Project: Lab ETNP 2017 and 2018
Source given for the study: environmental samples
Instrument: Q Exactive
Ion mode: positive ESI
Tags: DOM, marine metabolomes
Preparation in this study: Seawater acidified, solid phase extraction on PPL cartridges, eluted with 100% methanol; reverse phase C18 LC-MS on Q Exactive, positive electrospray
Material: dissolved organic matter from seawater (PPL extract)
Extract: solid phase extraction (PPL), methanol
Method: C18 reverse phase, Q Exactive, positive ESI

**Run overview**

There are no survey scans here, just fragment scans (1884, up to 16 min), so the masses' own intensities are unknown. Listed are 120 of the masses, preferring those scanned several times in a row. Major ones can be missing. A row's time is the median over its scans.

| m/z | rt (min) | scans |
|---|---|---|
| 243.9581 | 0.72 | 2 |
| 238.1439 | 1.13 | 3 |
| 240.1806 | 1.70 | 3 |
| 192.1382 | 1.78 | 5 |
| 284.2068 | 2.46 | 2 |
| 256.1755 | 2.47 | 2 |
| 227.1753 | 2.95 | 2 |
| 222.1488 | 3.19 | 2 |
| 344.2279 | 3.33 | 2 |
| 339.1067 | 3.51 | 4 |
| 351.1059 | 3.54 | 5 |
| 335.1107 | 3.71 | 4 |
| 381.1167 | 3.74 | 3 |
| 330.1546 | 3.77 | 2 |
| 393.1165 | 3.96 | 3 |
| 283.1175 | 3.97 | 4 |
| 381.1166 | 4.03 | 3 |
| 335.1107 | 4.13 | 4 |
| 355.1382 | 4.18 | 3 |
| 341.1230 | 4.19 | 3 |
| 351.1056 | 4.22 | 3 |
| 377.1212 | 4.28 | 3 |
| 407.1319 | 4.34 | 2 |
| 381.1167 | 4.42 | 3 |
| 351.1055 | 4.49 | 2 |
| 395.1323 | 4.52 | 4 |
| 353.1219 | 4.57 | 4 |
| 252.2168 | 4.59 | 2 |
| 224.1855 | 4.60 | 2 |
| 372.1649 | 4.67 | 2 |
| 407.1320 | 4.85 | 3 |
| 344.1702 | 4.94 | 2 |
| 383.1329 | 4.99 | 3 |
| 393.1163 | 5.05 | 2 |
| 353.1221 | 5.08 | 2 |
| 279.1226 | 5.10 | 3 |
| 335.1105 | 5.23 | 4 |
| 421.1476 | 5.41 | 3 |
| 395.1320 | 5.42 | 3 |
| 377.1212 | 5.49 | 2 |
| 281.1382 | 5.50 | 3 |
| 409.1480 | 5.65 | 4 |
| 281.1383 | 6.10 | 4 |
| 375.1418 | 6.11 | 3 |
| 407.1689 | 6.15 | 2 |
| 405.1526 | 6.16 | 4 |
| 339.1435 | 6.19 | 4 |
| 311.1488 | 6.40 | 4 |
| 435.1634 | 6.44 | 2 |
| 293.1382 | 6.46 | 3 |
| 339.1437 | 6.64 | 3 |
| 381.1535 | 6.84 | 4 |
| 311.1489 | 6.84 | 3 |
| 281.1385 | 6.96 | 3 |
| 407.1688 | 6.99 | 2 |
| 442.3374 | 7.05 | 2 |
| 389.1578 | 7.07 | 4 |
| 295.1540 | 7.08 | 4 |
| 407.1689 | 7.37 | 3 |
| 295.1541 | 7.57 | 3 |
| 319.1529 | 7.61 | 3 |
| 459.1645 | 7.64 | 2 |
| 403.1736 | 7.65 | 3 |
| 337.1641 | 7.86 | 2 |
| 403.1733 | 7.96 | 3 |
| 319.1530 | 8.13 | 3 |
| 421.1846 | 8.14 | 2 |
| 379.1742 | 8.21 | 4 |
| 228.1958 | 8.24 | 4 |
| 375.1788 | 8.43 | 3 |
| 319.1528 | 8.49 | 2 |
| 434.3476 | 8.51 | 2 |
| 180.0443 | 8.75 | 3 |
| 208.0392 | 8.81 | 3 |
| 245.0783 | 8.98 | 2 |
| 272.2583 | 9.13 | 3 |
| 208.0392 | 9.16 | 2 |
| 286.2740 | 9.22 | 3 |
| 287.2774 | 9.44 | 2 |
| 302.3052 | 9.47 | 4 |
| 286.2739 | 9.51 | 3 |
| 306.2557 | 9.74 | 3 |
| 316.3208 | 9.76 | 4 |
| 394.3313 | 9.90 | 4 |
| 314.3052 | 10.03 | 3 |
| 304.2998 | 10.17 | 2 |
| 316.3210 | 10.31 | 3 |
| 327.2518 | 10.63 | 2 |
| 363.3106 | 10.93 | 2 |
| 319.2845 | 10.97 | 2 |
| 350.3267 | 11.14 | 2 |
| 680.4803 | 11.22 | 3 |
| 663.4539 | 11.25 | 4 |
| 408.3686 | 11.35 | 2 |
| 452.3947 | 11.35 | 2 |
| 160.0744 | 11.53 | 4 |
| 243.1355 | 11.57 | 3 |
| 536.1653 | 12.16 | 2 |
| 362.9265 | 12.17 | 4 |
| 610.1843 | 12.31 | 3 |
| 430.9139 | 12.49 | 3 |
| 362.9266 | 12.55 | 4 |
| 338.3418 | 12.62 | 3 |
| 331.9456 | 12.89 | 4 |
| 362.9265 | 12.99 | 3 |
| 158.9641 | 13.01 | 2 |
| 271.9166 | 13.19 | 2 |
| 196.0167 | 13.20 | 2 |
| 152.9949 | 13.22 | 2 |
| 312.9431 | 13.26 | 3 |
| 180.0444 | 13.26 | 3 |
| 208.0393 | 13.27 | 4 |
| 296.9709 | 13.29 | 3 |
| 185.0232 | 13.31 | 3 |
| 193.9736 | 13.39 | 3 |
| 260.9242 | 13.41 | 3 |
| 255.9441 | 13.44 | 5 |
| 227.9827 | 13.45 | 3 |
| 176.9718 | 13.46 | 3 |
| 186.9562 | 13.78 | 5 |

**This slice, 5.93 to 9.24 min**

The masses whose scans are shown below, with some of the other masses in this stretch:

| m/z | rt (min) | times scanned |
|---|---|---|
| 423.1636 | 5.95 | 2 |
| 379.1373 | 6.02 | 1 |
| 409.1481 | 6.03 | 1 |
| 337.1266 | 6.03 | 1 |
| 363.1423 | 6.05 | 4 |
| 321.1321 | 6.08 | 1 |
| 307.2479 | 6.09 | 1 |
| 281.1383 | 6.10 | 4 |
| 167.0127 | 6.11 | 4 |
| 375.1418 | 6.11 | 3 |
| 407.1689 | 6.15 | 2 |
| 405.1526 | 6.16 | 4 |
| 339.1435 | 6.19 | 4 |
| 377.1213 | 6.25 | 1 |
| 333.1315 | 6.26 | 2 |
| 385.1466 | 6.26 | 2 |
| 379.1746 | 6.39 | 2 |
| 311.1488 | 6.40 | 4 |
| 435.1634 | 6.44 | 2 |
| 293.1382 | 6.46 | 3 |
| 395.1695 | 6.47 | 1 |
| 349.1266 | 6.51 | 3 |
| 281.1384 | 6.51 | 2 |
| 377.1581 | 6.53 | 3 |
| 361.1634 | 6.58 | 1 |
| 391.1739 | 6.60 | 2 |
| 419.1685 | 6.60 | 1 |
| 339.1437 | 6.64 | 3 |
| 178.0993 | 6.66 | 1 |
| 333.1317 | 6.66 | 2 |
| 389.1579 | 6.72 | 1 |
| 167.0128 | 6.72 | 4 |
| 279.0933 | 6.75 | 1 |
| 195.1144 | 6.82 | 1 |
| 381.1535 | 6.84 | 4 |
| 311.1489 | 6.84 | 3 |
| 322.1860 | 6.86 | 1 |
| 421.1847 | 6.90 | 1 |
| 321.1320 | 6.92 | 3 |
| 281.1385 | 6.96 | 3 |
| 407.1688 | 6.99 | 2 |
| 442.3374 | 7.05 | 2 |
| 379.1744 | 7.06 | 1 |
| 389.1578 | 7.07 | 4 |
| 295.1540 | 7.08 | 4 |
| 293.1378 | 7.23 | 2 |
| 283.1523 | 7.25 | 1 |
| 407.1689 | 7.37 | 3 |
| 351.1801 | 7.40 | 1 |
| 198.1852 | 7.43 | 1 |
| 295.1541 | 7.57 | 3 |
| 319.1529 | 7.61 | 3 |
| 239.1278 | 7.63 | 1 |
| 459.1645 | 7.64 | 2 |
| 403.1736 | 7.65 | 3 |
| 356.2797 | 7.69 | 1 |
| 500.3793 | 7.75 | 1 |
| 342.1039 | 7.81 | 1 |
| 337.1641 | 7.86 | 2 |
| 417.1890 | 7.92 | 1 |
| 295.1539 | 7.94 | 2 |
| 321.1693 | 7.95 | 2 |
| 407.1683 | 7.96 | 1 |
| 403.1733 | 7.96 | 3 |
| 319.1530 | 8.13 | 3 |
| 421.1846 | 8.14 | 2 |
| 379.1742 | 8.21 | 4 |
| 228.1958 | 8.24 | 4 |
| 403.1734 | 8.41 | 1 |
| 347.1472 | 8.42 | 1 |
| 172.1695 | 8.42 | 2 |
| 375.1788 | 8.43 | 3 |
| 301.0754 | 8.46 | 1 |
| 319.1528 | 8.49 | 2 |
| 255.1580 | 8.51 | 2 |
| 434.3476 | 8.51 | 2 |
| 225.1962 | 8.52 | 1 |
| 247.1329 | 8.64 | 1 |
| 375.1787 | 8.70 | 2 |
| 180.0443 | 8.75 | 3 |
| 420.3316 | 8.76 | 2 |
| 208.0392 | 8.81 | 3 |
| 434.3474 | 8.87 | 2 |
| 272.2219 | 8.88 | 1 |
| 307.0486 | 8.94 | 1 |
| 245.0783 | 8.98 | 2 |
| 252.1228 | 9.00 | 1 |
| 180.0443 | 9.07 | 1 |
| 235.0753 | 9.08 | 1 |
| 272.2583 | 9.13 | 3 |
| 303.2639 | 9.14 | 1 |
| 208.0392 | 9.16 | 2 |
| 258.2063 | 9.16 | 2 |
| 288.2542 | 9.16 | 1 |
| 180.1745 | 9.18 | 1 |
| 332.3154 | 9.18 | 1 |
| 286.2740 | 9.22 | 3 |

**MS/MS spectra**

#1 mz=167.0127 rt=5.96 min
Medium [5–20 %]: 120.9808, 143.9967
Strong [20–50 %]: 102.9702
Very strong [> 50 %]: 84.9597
Likely inorganic or metal-containing ion.

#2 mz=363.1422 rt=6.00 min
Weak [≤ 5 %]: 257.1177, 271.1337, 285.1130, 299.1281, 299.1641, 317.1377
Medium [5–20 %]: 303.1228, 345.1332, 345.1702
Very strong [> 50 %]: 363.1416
Mass differences fit CH2O2 to 317.1377.

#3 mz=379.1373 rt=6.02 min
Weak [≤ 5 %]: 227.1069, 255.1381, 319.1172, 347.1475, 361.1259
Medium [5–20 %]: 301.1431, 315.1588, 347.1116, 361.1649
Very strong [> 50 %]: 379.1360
Mass differences fit H2O to 361.1259, CH4O to 347.1116, C2H4O2 to 319.1172.

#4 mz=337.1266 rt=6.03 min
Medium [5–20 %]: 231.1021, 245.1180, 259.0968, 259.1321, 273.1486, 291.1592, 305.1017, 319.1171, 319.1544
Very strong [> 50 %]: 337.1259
Mass differences fit H2O to 319.1171, CH4O to 305.1017.

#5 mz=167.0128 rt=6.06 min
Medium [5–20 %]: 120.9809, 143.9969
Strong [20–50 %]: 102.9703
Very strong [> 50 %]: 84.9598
Likely inorganic or metal-containing ion.

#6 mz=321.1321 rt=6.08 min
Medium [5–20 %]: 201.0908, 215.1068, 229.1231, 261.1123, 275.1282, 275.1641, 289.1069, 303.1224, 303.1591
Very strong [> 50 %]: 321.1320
Composition C17H21O6+; not identified further.
Fragment ions: 201.0908 = C13H13O2+; 215.1068 = C14H15O2+; 229.1231 = C15H17O2+ (loss of C2H4O4); 261.1123 = C15H17O4+ (loss of C2H4O2); 275.1282 = C16H19O4+ (loss of CH2O2); 289.1069 = C16H17O5+ (loss of CH4O); 303.1224 = C17H19O5+ (loss of H2O); 321.1320 = C17H21O6+ precursor

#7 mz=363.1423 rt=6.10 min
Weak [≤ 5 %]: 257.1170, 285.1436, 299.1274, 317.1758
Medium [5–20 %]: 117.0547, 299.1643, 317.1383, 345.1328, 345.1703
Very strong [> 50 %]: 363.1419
Best ion formula, uncertain: C19H23O7+. This scan alone may not settle the call.
Fragment ions: 117.0547 = C5H9O3+; 257.1170 = C16H17O3+; 299.1274 = C18H19O4+ (loss of CH2O2 + H2O); 317.1383 = C18H21O5+ (loss of CH2O2); 345.1328 = C19H21O6+ (loss of H2O); 363.1419 = C19H23O7+ precursor

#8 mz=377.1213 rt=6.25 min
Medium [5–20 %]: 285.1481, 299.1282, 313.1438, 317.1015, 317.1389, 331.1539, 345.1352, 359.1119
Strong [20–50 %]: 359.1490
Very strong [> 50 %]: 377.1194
Mass differences fit H2O to 359.1119, C2H4O2 to 317.1015.

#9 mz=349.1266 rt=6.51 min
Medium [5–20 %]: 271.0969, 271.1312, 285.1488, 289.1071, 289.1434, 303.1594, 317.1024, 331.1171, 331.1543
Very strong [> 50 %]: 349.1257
Mass differences fit H2O to 331.1171.

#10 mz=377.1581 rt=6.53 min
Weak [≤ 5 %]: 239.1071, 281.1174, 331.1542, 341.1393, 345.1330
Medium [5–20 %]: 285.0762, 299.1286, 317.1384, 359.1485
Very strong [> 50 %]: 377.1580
Best ion formula, uncertain: C20H25O7+.
Fragment ions: 239.1071 = C16H15O2+; 281.1174 = C18H17O3+; 299.1286 = C18H19O4+ (loss of C2H6O3); 317.1384 = C18H21O5+ (loss of C2H4O2); 331.1542 = C19H23O5+ (loss of CH2O2); 341.1393 = C20H21O5+ (loss of 2 H2O); 345.1330 = C19H21O6+ (loss of CH4O); 359.1485 = C20H23O6+ (loss of H2O); 377.1580 = C20H25O7+ precursor

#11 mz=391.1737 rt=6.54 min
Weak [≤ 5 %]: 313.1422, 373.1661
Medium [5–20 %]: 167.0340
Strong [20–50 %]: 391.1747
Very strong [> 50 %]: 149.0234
Best ion formula, uncertain: C21H27O7+. This scan alone may not settle the call.
Fragment ions: 149.0234 = C8H5O3+; 167.0340 = C8H7O4+; 391.1747 = C21H27O7+ precursor
Ranked candidates for C21H26O7 [M+H]+: Salvinorin B, COC(=O)C1CC(O)C(=O)C2C1(C)CCC1C(=O)OC(c3ccoc3)CC12C, p=15%; something else, p=85%

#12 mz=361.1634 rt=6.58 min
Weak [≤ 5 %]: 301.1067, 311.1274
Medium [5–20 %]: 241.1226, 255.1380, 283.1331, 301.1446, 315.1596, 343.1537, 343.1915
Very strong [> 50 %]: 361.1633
Best ion formula, uncertain: C20H25O6+. This scan alone may not settle the call.
Fragment ions: 241.1226 = C16H17O2+; 255.1380 = C17H19O2+; 283.1331 = C18H19O3+ (loss of C2H6O3); 301.1067 = C17H17O5+ (loss of C3H8O); 301.1446 = C18H21O4+ (loss of C2H4O2); 311.1274 = C19H19O4+; 315.1596 = C19H23O4+ (loss of CH2O2); 343.1537 = C20H23O5+ (loss of H2O); 361.1633 = C20H25O6+ precursor

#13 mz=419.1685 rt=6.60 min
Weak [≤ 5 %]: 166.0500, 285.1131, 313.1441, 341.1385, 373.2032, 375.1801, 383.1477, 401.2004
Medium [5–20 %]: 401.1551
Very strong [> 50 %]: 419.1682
Best ion formula, uncertain: C22H27O8+. This scan alone may not settle the call.
Fragment ions: 285.1131 = C17H17O4+; 313.1441 = C19H21O4+; 341.1385 = C20H21O5+ (loss of C2H6O3); 375.1801 = C21H27O6+ (loss of CO2); 383.1477 = C22H23O6+ (loss of 2 H2O); 419.1682 = C22H27O8+ precursor

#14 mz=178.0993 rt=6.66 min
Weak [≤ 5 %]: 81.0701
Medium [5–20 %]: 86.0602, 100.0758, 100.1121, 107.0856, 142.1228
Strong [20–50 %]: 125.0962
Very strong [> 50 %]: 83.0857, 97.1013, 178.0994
Tentatively 8-chlorooctanamide, NC(=O)CCCCCCCCl (C8H16ClNO, [M+H]+). Likely class: Fatty Acyls.
Fragment ions: 81.0701 = C6H9+; 83.0857 = C6H11+ (loss of C2H6ClNO); 86.0602 = C4H8NO+ (loss of C4H9Cl); 97.1013 = C7H13+ (loss of CH4ClNO); 100.0758 = C5H10NO+ (loss of C3H7Cl); 100.1121 = C6H14N+ (loss of C2H3ClO); 142.1228 = C8H16NO+ (loss of HCl); 178.0994 = C8H17ClNO+ precursor
Ranked candidates for C8H16ClNO [M+H]+: 8-chlorooctanamide, NC(=O)CCCCCCCCl, p=64%; something else, p=36%

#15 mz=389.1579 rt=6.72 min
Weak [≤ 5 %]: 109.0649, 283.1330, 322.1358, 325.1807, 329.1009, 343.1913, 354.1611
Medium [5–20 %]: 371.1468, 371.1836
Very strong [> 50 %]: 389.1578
Best ion formula, uncertain: C21H25O7+. This scan alone may not settle the call.
Fragment ions: 109.0649 = C7H9O+; 283.1330 = C18H19O3+; 329.1009 = C18H17O6+ (loss of C3H8O); 389.1578 = C21H25O7+ precursor

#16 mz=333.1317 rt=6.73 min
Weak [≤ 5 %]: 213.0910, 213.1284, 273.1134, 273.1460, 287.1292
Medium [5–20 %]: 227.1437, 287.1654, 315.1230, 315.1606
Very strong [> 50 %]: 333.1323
Composition C18H21O6+; not identified further. May be an in-source fragment.

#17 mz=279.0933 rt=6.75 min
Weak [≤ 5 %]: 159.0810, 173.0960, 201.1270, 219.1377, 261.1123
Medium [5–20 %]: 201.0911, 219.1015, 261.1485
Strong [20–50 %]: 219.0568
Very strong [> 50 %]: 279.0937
Best ion formula, uncertain: C18H16OP+. This scan alone may not settle the call.

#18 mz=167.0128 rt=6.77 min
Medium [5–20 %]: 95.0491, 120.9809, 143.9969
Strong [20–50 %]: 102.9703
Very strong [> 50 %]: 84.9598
Likely inorganic or metal-containing ion.

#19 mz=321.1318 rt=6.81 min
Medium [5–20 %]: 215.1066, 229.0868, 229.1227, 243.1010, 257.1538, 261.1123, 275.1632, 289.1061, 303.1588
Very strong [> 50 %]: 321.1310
Mass differences fit CH4O to 289.1061.

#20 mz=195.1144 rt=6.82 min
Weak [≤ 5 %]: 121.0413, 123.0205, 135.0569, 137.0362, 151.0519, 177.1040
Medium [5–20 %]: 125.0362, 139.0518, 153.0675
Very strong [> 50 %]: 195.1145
[M+H]+ of C8H19O3P; a weak lead is Octylphosphonic acid, CCCCCCCCP(=O)(O)O or something close to it. Likely class: Organic phosphonic acids and derivatives.
Fragment ions: 123.0205 = C3H8O3P+ (loss of C5H12); 125.0362 = C3H10O3P+ (loss of C5H10); 137.0362 = C4H10O3P+ (loss of C4H10); 139.0518 = C4H12O3P+ (loss of C4H8); 151.0519 = C5H12O3P+ (loss of C3H8); 153.0675 = C5H14O3P+ (loss of C3H6); 195.1145 = C8H20O3P+ precursor
Ranked candidates for C8H19O3P [M+H]+: Octylphosphonic acid, CCCCCCCCP(=O)(O)O, p=36%; something else, p=64%

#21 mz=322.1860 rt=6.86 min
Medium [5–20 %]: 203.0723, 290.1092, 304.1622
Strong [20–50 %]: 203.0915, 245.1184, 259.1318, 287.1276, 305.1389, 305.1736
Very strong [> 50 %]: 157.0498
Best ion formula, uncertain: C14H28NO7+. This scan alone may not settle the call.

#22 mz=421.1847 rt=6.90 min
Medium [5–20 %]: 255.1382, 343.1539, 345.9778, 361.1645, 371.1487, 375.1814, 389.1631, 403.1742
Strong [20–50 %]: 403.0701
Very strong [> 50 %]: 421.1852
C22H29O8+; most likely C22H28O8 as [M+H]+. No structure assigned. This scan alone may not settle the call.
Fragment ions: 255.1382 = C17H19O2+; 343.1539 = C20H23O5+ (loss of C2H6O3); 361.1645 = C20H25O6+ (loss of C2H4O2); 371.1487 = C21H23O6+; 375.1814 = C21H27O6+ (loss of CH2O2); 403.1742 = C22H27O7+ (loss of H2O); 421.1852 = C22H29O8+ precursor

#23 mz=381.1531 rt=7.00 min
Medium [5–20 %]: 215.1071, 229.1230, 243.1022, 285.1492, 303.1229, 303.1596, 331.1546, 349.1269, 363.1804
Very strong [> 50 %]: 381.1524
C19H25O8+; most likely C19H24O8 as [M+H]+. No structure assigned. This scan alone may not settle the call.
Fragment ions: 215.1071 = C14H15O2+; 229.1230 = C15H17O2+; 243.1022 = C15H15O3+; 285.1492 = C18H21O3+ (loss of CH4O5); 303.1229 = C17H19O5+ (loss of C2H6O3); 303.1596 = C18H23O4+ (loss of CH2O4); 381.1524 = C19H25O8+ precursor

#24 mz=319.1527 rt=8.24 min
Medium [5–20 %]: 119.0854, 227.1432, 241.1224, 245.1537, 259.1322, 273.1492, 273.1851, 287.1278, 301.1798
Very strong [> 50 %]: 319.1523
Best ion formula, uncertain: C18H23O5+. This scan alone may not settle the call.
Fragment ions: 119.0854 = C9H11+; 227.1432 = C16H19O+ (loss of C2H4O4); 241.1224 = C16H17O2+ (loss of C2H6O3); 245.1537 = C16H21O2+ (loss of C2H2O3); 259.1322 = C16H19O3+ (loss of C2H4O2); 273.1492 = C17H21O3+ (loss of CH2O2); 287.1278 = C17H19O4+ (loss of CH4O); 319.1523 = C18H23O5+ precursor

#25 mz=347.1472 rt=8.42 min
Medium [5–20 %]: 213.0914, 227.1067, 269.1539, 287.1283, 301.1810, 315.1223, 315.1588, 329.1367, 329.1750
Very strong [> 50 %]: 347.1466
Mass differences fit H2O to 329.1367.

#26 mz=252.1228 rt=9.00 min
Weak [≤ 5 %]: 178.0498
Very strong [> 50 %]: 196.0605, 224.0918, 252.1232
[M+H]+ of C13H17NO4, probably CCOC(=O)c1cc(C(=O)OCC)c(C)nc1C. Likely class: Pyridines and derivatives.
Fragment ions: 178.0498 = C9H8NO3+ (loss of C4H10O); 196.0605 = C9H10NO4+ (loss of C4H8); 224.0918 = C11H14NO4+ (loss of C2H4); 252.1232 = C13H18NO4+ precursor
Ranked candidates for C13H17NO4 [M+H]+: CCOC(=O)c1cc(C(=O)OCC)c(C)nc1C, p=73%; diethyl 2-ethylpyridine-3,5-dicarboxylate, CCOC(=O)c1cnc(CC)c(C(=O)OCC)c1, p=8%; something else, p=19%

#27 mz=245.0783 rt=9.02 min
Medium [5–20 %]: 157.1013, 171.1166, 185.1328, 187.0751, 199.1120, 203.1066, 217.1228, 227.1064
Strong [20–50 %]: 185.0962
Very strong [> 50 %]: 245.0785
Best ion formula, uncertain: C12H14NaO4+.

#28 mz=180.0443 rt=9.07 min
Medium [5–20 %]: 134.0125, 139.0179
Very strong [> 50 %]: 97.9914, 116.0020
Likely calcium adduct ion: CaC6H10N3O+.

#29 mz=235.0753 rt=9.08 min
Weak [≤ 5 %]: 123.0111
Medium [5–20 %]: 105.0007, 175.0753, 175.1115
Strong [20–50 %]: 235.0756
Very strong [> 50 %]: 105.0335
Best ion formula, uncertain: C16H11O2+.
Fragment ions: 105.0335 = C7H5O+; 235.0756 = C16H11O2+ precursor

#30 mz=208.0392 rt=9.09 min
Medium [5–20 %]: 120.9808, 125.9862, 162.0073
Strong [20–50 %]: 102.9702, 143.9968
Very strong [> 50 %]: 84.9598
Likely calcium adduct ion: CaC7H10N3O2+.

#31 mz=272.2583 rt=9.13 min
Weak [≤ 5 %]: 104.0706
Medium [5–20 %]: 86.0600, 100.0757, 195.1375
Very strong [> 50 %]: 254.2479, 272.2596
C16H34NO2+; most likely C16H33NO2 as [M+H]+. No structure assigned.
Fragment ions: 86.0600 = C4H8NO+; 100.0757 = C5H10NO+; 104.0706 = C4H10NO2+; 254.2479 = C16H32NO+ (loss of H2O); 272.2596 = C16H34NO2+ precursor
Ranked candidates for C16H33NO2 [M+H]+: CCCCCCCCCCCCN1CCOC(O)C1 (in silico), p=11%; something else, p=89%

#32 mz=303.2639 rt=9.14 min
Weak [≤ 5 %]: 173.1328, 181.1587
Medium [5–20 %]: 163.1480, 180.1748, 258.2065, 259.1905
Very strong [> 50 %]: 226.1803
Best ion formula, uncertain: C16H35N2O3+.
Fragment ions: 163.1480 = C12H19+; 226.1803 = C13H24NO2+; 258.2065 = C14H28NO3+ (loss of C2H7N)

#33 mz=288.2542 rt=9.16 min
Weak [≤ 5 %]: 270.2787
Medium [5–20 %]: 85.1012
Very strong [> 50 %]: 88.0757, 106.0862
[M+H]+ of C16H33NO3; a weak lead is Lauryl diethanolamide, CCCCCCCCCCCC(=O)N(CCO)CCO or something close to it. Likely class: Fatty Acyls.
Fragment ions: 85.1012 = C6H13+; 88.0757 = C4H10NO+; 106.0862 = C4H12NO2+

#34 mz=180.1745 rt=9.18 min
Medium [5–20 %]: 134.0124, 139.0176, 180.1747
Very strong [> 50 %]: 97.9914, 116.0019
Composition C12H22N+; not identified further. This scan alone may not settle the call. Much of the strong signal is not assigned to this ion.

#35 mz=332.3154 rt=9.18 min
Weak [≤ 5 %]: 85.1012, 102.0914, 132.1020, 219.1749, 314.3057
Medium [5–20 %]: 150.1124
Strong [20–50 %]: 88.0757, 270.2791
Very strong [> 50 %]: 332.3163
C19H42NO3+; most likely C19H41NO3 as [M+H]+. No structure assigned. Likely class: Organonitrogen compounds.
Fragment ions: 85.1012 = C6H13+; 88.0757 = C4H10NO+; 102.0914 = C5H12NO+; 132.1020 = C6H14NO2+; 150.1124 = C6H16NO3+; 270.2791 = C17H36NO+ (loss of C2H6O2); 314.3057 = C19H40NO2+ (loss of H2O); 332.3163 = C19H42NO3+ precursor
Ranked candidates: CCCCCCCCCCCCCN(CCO)CCOCCO as [M+H]+ (in silico), p=19%; tris(2-hydroxyethyl)-tridecylazanium, CCCCCCCCCCCCC[N+](CCO)(CCO)CCO as [M]+, p=8%; something else, p=73%

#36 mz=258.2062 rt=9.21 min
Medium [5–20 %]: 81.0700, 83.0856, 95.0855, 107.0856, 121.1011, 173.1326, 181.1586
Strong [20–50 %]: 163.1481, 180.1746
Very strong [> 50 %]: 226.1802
Composition C14H28NO3+; not identified further. Likely class: Fatty Acyls.
Fragment ions: 81.0700 = C6H9+; 83.0856 = C6H11+; 95.0855 = C7H11+; 107.0856 = C8H11+; 121.1011 = C9H13+; 163.1481 = C12H19+; 173.1326 = C13H17+; 180.1746 = C12H22N+ (loss of C2H6O3); 181.1586 = C12H21O+ (loss of C2H7NO2); 226.1802 = C13H24NO2+ (loss of CH4O)

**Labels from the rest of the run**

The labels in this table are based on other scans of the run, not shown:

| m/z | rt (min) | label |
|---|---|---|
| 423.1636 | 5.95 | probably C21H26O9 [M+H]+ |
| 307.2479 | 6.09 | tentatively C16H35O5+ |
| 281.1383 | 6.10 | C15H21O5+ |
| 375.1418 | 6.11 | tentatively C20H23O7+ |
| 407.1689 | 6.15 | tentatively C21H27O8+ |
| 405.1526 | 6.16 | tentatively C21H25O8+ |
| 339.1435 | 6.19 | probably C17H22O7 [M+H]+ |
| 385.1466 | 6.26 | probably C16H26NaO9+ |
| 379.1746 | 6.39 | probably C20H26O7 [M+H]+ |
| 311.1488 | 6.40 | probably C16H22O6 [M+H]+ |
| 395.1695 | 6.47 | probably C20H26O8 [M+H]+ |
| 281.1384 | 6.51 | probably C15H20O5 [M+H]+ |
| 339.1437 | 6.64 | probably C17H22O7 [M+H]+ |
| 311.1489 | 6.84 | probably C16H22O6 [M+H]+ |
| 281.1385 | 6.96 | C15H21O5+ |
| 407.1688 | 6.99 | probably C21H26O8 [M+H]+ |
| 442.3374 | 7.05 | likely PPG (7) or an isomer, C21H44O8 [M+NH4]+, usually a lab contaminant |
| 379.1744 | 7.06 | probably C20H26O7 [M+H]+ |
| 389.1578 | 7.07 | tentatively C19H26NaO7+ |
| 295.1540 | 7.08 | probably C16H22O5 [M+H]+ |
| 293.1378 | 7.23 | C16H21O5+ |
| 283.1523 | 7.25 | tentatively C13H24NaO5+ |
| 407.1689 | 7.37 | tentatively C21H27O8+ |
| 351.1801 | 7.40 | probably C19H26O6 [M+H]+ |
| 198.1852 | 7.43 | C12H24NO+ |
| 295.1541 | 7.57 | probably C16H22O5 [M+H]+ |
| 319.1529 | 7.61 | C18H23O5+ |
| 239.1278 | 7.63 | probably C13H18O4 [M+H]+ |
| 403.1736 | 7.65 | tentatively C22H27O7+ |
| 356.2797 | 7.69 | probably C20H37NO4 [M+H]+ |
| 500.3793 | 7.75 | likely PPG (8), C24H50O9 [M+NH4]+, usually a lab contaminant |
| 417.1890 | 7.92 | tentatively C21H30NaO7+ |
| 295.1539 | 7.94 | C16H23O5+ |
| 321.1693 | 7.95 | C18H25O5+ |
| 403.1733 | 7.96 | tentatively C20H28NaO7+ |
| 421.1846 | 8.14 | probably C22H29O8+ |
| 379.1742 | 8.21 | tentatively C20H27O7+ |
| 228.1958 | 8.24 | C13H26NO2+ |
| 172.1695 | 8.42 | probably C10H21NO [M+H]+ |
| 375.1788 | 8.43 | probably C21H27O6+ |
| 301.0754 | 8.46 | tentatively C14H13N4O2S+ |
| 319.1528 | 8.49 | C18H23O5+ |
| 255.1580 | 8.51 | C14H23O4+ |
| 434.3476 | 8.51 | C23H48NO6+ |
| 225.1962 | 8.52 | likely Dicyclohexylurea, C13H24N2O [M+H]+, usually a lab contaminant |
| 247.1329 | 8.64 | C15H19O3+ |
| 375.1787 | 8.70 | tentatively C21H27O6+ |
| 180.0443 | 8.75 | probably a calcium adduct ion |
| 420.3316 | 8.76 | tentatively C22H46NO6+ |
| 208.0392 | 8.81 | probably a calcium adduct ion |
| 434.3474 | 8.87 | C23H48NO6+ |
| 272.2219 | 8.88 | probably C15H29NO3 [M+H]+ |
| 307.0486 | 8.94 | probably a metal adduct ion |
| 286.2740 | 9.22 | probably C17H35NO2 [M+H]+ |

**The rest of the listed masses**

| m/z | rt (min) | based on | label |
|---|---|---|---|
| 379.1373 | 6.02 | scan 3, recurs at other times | unlabelled (perhaps background, or a peak's tail) |
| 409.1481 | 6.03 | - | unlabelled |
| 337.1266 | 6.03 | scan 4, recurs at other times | unlabelled (perhaps background, or a peak's tail) |
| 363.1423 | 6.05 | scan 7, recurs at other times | tentatively C19H23O7+ (perhaps background, or a peak's tail) |
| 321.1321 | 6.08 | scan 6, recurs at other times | C17H21O6+ (perhaps background, or a peak's tail) |
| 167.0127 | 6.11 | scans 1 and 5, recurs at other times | probably an inorganic or metal-containing ion (perhaps background, or a peak's tail) |
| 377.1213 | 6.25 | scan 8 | unlabelled |
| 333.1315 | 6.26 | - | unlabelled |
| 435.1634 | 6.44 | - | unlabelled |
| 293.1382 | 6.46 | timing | probably [M+H-H2O]+ of the molecule that gives 311.1488 (C16H22O6) |
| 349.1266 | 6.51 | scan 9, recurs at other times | unlabelled (perhaps background, or a peak's tail) |
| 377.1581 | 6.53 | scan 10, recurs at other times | tentatively C20H25O7+ (perhaps background, or a peak's tail) |
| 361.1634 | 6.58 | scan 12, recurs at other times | tentatively C20H25O6+ (perhaps background, or a peak's tail) |
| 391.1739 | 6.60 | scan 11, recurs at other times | tentatively C21H27O7+ (perhaps background, or a peak's tail) |
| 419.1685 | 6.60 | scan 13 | tentatively C22H27O8+ |
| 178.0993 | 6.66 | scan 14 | tentatively 8-chlorooctanamide, C8H16ClNO [M+H]+ |
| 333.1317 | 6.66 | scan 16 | probably C18H21O6+ |
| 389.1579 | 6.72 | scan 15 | tentatively C21H25O7+ |
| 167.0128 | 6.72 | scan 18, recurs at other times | probably an inorganic or metal-containing ion (perhaps background, or a peak's tail) |
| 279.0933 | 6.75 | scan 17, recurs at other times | tentatively C18H16OP+ (perhaps background, or a peak's tail) |
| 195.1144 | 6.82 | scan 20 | tentatively Octylphosphonic acid or an isomer, C8H19O3P [M+H]+, usually a lab contaminant |
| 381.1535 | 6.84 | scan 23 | probably C19H24O8 [M+H]+ |
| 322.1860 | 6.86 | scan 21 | tentatively C14H28NO7+ |
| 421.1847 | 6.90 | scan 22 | probably C22H28O8 [M+H]+ |
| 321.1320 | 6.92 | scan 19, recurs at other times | unlabelled (perhaps background, or a peak's tail) |
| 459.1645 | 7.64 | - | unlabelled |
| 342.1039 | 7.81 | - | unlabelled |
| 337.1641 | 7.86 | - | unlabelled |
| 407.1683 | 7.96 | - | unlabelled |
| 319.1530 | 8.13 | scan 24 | tentatively C18H23O5+ |
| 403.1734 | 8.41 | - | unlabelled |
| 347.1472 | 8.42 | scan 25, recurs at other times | unlabelled (perhaps background, or a peak's tail) |
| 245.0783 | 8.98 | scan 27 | tentatively C12H14NaO4+ |
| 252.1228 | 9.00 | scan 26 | likely CCOC(=O)c1cc(C(=O)OCC)c(C)nc1C, C13H17NO4 [M+H]+ |
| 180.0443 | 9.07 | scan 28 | probably a calcium adduct ion |
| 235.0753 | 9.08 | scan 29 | tentatively C16H11O2+ |
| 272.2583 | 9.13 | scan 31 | probably C16H33NO2 [M+H]+ |
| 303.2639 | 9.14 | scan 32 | tentatively C16H35N2O3+ |
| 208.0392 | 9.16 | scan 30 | probably a calcium adduct ion |
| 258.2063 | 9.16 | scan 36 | C14H28NO3+ |
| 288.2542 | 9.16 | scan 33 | tentatively Lauryl diethanolamide or an isomer, C16H33NO3 [M+H]+, usually a lab contaminant |
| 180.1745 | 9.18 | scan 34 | probably C12H22N+ (the spectrum may be mixed) |
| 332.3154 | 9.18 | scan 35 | probably C19H41NO3 [M+H]+ |

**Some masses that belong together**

- At 6.40 min, 2 masses probably come from one molecule, C16H22O6: 311.1488 [M+H]+ and 293.1382 [M+H-H2O]+.